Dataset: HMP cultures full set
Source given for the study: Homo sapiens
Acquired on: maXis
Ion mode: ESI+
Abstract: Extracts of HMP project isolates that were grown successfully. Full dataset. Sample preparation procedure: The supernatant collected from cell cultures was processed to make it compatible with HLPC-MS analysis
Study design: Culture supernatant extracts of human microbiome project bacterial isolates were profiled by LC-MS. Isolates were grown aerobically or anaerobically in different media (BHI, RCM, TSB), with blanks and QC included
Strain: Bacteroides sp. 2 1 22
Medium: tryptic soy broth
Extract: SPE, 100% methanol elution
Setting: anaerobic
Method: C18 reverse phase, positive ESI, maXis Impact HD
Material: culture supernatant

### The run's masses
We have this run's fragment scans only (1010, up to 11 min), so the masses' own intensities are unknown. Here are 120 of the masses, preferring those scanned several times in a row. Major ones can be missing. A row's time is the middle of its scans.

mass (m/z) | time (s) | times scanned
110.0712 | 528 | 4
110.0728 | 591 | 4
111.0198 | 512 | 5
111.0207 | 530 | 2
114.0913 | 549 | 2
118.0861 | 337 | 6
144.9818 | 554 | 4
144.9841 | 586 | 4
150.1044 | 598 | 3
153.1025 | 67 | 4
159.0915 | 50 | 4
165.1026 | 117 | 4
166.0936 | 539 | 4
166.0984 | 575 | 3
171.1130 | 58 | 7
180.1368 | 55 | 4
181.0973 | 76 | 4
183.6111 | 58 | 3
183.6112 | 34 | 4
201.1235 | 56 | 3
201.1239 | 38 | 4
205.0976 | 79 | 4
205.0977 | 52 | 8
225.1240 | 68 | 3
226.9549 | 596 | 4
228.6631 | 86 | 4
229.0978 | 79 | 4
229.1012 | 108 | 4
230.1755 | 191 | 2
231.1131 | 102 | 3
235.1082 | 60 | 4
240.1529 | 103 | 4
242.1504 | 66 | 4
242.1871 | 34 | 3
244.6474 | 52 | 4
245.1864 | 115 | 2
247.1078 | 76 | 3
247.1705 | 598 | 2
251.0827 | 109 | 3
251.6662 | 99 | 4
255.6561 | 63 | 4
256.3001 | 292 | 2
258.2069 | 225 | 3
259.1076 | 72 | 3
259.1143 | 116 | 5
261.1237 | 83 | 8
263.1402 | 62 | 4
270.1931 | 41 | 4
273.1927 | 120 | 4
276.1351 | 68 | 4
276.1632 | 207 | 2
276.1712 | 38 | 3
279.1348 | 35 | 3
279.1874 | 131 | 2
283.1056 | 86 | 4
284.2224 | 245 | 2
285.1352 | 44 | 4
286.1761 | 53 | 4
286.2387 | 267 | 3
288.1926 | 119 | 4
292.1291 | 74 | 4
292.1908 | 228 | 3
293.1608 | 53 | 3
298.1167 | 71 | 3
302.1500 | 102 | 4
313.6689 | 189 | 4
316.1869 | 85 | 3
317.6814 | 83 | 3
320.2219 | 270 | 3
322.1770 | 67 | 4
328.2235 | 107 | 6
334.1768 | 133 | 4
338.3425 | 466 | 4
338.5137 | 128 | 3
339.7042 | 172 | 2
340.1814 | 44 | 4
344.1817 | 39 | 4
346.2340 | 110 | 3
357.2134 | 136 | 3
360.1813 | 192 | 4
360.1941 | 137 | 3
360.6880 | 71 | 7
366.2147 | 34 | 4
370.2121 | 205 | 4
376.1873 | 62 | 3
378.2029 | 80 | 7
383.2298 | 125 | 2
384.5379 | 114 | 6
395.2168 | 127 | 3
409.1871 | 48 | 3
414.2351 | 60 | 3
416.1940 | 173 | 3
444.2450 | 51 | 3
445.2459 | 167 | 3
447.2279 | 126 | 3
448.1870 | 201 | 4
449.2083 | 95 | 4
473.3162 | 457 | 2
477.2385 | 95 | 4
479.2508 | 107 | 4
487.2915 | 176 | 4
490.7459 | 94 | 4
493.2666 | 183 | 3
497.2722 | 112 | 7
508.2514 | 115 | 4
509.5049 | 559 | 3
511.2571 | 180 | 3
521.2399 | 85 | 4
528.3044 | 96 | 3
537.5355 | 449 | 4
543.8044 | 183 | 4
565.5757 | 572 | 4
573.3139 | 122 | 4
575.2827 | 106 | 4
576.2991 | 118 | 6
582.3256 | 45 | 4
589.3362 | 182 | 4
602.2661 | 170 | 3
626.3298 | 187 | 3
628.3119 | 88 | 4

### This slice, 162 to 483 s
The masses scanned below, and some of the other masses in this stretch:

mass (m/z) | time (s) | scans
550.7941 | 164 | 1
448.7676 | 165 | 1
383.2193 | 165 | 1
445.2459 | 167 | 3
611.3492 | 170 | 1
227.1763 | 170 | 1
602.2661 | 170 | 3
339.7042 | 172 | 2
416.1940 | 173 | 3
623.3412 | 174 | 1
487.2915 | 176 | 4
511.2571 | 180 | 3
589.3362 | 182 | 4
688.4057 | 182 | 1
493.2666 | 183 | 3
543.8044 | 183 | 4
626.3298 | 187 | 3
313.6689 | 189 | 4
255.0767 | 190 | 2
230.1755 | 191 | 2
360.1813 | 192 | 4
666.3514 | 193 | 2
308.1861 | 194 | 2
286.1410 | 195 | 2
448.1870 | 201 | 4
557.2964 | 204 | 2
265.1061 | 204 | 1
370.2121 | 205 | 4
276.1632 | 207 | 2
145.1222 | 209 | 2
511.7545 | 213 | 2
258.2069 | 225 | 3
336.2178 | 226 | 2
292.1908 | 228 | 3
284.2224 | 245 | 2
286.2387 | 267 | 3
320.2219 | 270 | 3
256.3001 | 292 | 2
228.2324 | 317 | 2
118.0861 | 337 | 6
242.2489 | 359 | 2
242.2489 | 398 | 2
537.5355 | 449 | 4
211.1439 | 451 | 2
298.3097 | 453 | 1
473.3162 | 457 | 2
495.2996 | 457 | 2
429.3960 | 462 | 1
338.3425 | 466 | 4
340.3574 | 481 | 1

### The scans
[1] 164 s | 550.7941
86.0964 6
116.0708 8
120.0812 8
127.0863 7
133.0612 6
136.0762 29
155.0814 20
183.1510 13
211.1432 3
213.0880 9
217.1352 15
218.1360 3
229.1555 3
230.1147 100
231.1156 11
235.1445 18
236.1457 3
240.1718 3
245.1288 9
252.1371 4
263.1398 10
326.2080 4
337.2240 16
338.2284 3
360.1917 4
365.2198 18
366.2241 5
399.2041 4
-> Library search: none. No confident formula. Small ions: 120.0812 C8H10N+, 116.0708 C5H10NO2+, 86.0964 C5H12N+.

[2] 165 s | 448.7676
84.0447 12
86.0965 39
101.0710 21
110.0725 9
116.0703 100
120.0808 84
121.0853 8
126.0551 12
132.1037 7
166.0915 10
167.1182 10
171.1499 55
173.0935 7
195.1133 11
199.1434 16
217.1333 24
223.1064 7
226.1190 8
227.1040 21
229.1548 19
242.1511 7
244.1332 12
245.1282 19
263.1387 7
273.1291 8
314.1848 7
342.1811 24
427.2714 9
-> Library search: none. No confident formula. Small ions: 171.1499 C9H19N2O+, 120.0808 C8H10N+, 116.0703 C5H10NO2+, 101.0710 C4H9N2O+, 86.0965 C5H12N+, 84.0447 C4H6NO+. Often a marker: 120.0808 (phenylalanine immonium), 86.0965 (leucine or isoleucine immonium); isomers are possible.

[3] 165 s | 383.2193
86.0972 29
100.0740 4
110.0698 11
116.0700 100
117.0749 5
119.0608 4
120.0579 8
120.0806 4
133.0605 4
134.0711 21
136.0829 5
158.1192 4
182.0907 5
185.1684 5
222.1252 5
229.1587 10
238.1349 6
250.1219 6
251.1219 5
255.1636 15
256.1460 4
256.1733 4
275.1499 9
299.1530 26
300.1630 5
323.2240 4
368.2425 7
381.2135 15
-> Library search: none. No confident formula. Small ions: 116.0700 C5H10NO2+, 86.0972 C5H12N+. Often a marker: 86.0972 (leucine or isoleucine immonium); isomers are possible.

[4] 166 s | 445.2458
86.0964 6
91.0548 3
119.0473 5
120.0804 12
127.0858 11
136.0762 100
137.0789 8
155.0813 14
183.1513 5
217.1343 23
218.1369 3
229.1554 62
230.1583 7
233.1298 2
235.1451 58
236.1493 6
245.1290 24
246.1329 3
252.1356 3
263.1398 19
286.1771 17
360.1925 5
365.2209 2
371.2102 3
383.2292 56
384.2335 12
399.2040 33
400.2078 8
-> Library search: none. No confident formula. Neutral losses: C2H6O to 399.2040. Small ions: 120.0804 C8H10N+, 86.0964 C5H12N+.

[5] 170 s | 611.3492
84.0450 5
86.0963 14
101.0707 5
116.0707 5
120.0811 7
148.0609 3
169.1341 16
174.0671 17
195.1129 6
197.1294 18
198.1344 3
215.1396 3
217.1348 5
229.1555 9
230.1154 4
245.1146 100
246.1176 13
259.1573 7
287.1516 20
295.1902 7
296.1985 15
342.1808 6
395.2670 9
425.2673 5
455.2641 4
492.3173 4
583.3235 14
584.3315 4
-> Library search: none. No confident formula. Small ions: 120.0811 C8H10N+, 101.0707 C4H9N2O+, 86.0963 C5H12N+, 84.0450 C4H6NO+.

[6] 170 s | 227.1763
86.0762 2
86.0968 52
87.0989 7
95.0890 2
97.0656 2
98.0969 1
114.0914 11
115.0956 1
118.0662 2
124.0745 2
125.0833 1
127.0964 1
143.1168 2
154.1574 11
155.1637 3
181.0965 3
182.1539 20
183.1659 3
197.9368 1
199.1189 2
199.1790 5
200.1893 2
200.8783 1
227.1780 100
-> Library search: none. Formula candidates: C12H23N2O2+ 0.25. Neutral losses: CH3NO to 182.1539. Small ions: 86.0968 C5H12N+. Often a marker: 86.0968 (leucine or isoleucine immonium); isomers are possible.

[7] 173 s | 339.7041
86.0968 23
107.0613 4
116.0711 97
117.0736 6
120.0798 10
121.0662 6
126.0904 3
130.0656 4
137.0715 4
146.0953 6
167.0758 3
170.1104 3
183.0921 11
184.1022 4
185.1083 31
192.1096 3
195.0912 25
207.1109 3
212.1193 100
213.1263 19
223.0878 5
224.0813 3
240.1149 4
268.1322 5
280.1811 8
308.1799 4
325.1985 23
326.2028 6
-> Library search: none. No confident formula. Small ions: 116.0711 C5H10NO2+, 86.0968 C5H12N+. Often a marker: 86.0968 (leucine or isoleucine immonium); isomers are possible.

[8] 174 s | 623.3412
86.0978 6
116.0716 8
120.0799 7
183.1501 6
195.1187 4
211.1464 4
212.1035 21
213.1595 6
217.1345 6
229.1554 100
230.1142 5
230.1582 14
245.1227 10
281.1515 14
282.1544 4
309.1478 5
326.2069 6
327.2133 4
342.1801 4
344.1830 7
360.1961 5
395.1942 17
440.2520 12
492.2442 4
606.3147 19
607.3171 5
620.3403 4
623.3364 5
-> Ion C29H47N6O9+, likely [M+H]+ of C29H46N6O9; structure open. Estimated probability 0.78.
Peak formulas, by exact mass: 116.0716 = C5H10NO2+; 120.0799 = C8H10N+; 183.1501 = C10H19N2O+; 212.1035 = C9H14N3O3+; 213.1595 = C11H21N2O2+; 217.1345 = C13H17N2O+; 229.1554 = C11H21N2O3+; 230.1142 = C9H16N3O4+; 245.1227 = C9H17N4O4+; 326.2069 = C16H28N3O4+; 360.1961 = C12H30N3O9+; 395.1942 = C18H27N4O6+; 492.2442 = C23H34N5O7+; 606.3147 = C29H44N5O9+ (NH3 lost); 623.3364 = precursor

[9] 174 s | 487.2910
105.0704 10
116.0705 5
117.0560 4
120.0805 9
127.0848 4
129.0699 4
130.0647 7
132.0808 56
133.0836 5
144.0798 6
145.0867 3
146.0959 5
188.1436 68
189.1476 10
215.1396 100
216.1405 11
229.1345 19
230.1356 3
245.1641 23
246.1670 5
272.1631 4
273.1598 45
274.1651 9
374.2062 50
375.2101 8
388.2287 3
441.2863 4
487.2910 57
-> Ion C26H39N4O5+, likely [M+H]+ of C26H38N4O5; structure open. Estimated probability 0.76.
Peak formulas, by exact mass: 105.0704 = C8H9+; 116.0705 = C5H10NO2+; 120.0805 = C8H10N+; 130.0647 = C9H8N+; 132.0808 = C9H10N+; 144.0798 = C10H10N+; 146.0959 = C10H12N+; 188.1436 = C13H18N+; 215.1396 = C10H19N2O3+; 229.1345 = C14H17N2O+; 245.1641 = C15H21N2O+; 273.1598 = C16H21N2O2+; 374.2062 = C20H28N3O4+; 487.2910 = precursor

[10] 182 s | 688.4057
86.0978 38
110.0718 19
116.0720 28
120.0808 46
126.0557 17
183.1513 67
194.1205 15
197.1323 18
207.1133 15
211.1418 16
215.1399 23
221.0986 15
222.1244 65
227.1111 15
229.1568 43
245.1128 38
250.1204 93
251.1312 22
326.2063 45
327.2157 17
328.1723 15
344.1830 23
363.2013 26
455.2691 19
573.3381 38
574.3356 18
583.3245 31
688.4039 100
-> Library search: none. No confident formula. Small ions: 126.0557 C6H8NO2+, 120.0808 C8H10N+. Often a marker: 120.0808 (phenylalanine immonium); isomers are possible.

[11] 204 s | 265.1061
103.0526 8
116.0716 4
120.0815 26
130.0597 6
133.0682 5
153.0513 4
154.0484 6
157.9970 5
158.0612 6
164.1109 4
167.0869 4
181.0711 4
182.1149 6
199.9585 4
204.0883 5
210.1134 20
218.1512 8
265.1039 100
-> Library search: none. No confident formula. Neutral losses: C6H10O5 to 103.0526. Small ions: 120.0815 C8H10N+, 116.0716 C5H10NO2+. Often a marker: 120.0815 (phenylalanine immonium); isomers are possible.

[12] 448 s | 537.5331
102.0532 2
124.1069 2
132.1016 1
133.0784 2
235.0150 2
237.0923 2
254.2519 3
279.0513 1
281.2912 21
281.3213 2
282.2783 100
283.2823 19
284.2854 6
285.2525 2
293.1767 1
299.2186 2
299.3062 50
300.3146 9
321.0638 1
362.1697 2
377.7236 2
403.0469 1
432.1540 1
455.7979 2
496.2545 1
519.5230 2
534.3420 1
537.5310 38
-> [M+H]+ of C34H68N2O2; a weak lead is N-[2-(hexadecanoylamino)ethyl]hexadecanamide, CCCCCCCCCCCCCCCC(=O)NCCNC(=O)CCCCCCCCCCCCCCC or something close to it. Estimated probability 0.66. Class: Fatty Acyls.
Peak formulas, by exact mass: 282.2783 = C18H36NO+; 299.3062 = C18H39N2O+; 537.5310 = precursor

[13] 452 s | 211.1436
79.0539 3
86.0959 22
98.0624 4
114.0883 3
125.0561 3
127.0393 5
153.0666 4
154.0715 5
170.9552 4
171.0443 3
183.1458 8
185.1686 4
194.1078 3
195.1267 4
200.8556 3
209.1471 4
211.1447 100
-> Ion C11H19N2O2+, likely [M+H]+ of C11H18N2O2; structure open.

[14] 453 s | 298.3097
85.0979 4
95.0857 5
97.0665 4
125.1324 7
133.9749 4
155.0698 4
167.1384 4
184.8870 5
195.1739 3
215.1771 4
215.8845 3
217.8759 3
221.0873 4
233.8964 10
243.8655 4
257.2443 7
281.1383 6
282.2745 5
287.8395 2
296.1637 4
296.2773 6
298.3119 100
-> Best ion formula, uncertain: C19H40NO+.

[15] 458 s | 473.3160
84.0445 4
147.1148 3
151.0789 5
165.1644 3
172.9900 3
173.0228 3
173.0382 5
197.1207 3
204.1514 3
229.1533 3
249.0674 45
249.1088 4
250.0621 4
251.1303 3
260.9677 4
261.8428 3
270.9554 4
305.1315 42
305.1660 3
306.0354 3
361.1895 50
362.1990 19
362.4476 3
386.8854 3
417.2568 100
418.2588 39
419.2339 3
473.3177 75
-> Ion C29H46O3P+, likely [M+H]+ of C29H45O3P; structure open. Estimated probability 0.89. Class: Benzene and substituted derivatives.
Chance of each structure for C29H45O3P [M+H]+: CC(C)(C)c1ccc(OP(C)(=O)Oc2ccc(C(C)(C)C)cc2C(C)(C)C)c(C(C)(C)C)c1 25%; bis(2,4-ditert-butylphenyl) methyl phosphite, COP(Oc1ccc(C(C)(C)C)cc1C(C)(C)C)Oc1ccc(C(C)(C)C)cc1C(C)(C)C 14%; Cc1cc(C(C)(C)C)c(OP(O)Oc2ccc(C(C)(C)C)cc2C(C)(C)C)c(C(C)(C)C)c1 11%; not listed 50%
Peak formulas, by exact mass: 249.0674 = C13H14O3P+; 305.1315 = C17H22O3P+; 362.1990 = C21H31O3P+•; 417.2568 = C25H38O3P+ (C4H8 lost); 473.3177 = precursor

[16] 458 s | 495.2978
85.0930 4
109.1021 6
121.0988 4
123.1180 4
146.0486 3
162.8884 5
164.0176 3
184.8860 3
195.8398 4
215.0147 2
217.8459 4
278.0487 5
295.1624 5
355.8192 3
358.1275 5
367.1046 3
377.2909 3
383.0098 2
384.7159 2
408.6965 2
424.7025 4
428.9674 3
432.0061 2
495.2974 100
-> Appears at about the same time as scan 15, and the two masses fit one molecule, C29H45O3P, as [M+H]+ there and [M+Na]+ here. The ion is then C29H45NaO3P+.

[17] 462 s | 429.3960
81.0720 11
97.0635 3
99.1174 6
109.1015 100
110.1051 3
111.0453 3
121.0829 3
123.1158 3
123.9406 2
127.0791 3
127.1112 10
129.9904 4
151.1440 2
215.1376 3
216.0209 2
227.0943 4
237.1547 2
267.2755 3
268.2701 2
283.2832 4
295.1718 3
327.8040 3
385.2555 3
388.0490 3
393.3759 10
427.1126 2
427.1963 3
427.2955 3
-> Best ion formula, uncertain: C26H53O4+. This ion alone may not settle the call. Estimated probability 0.82.
Peak formulas, by exact mass: 99.1174 = C7H15+; 109.1015 = C8H13+; 127.1112 = C8H15O+

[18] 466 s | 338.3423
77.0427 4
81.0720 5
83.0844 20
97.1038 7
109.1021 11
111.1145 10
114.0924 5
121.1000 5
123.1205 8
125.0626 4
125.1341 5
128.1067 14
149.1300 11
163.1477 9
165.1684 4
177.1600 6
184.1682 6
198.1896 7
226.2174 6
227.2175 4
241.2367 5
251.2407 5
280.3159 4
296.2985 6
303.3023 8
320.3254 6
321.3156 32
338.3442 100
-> A weak lead: FA 22:1 amide, C22H43NO, [M+H]+. Estimated probability 0.58.
Peak formulas, by exact mass: 83.0844 = C6H11+; 109.1021 = C8H13+; 114.0924 = C6H12NO+; 121.1000 = C9H13+; 128.1067 = C7H14NO+; 163.1477 = C12H19+; 184.1682 = C11H22NO+; 226.2174 = C14H28NO+; 303.3023 = C22H39+ (H2O + NH3 lost); 321.3156 = C22H41O+ (NH3 lost); 338.3442 = precursor

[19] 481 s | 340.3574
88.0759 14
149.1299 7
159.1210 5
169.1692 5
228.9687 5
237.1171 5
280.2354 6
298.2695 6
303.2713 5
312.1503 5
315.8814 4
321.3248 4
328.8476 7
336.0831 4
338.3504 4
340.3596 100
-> Best ion formula, uncertain: C22H46NO+. A better scan would help confirm this.

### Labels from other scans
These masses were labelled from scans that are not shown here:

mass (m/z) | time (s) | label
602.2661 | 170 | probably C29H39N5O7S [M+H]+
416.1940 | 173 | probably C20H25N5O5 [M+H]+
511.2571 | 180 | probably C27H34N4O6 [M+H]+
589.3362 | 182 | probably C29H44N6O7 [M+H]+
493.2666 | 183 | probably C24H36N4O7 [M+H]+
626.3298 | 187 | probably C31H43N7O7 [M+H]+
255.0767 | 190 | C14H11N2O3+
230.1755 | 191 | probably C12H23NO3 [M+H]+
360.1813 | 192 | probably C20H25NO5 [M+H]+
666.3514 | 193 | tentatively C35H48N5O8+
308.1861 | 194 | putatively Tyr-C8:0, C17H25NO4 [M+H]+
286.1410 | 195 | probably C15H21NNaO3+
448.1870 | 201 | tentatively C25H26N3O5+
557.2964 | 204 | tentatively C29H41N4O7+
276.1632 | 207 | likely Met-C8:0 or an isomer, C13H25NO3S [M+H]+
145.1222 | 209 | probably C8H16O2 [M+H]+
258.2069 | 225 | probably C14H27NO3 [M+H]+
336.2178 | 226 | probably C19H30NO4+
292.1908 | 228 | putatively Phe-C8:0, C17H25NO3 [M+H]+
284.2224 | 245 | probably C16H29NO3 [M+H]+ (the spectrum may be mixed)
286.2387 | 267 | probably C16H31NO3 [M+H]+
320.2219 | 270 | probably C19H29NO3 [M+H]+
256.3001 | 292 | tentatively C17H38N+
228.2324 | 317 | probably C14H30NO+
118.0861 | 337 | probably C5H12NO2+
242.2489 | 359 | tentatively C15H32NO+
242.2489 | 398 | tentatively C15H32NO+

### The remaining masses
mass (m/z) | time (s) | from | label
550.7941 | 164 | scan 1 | unknown
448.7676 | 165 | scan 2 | unknown
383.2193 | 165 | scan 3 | unknown
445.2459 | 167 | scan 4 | unknown
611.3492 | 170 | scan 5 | unknown
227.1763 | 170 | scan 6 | unknown
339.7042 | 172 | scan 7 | unknown
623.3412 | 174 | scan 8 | probably C29H46N6O9 [M+H]+
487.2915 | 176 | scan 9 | probably C26H38N4O5 [M+H]+
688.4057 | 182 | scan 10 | unknown
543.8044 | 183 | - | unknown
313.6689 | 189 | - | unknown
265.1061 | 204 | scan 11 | unknown
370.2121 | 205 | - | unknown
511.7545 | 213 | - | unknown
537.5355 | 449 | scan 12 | tentatively N-[2-(hexadecanoylamino)ethyl]hexadecanamide or an isomer, C34H68N2O2 [M+H]+, usually a lab contaminant
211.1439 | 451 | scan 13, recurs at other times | probably C11H18N2O2 [M+H]+ (perhaps background, or a peak's tail)
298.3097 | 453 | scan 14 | tentatively C19H40NO+
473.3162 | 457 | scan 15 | probably C29H45O3P [M+H]+
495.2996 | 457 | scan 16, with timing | probably [M+Na]+ of the molecule that gives 473.3162 (C29H45O3P)
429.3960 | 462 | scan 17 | tentatively C26H53O4+
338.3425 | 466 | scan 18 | tentatively FA 22:1 amide, C22H43NO [M+H]+, usually a lab contaminant
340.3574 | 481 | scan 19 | tentatively C22H46NO+

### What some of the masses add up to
- At 457 s, 2 masses probably come from one molecule, C29H45O3P: 473.3162 [M+H]+ and 495.2996 [M+Na]+.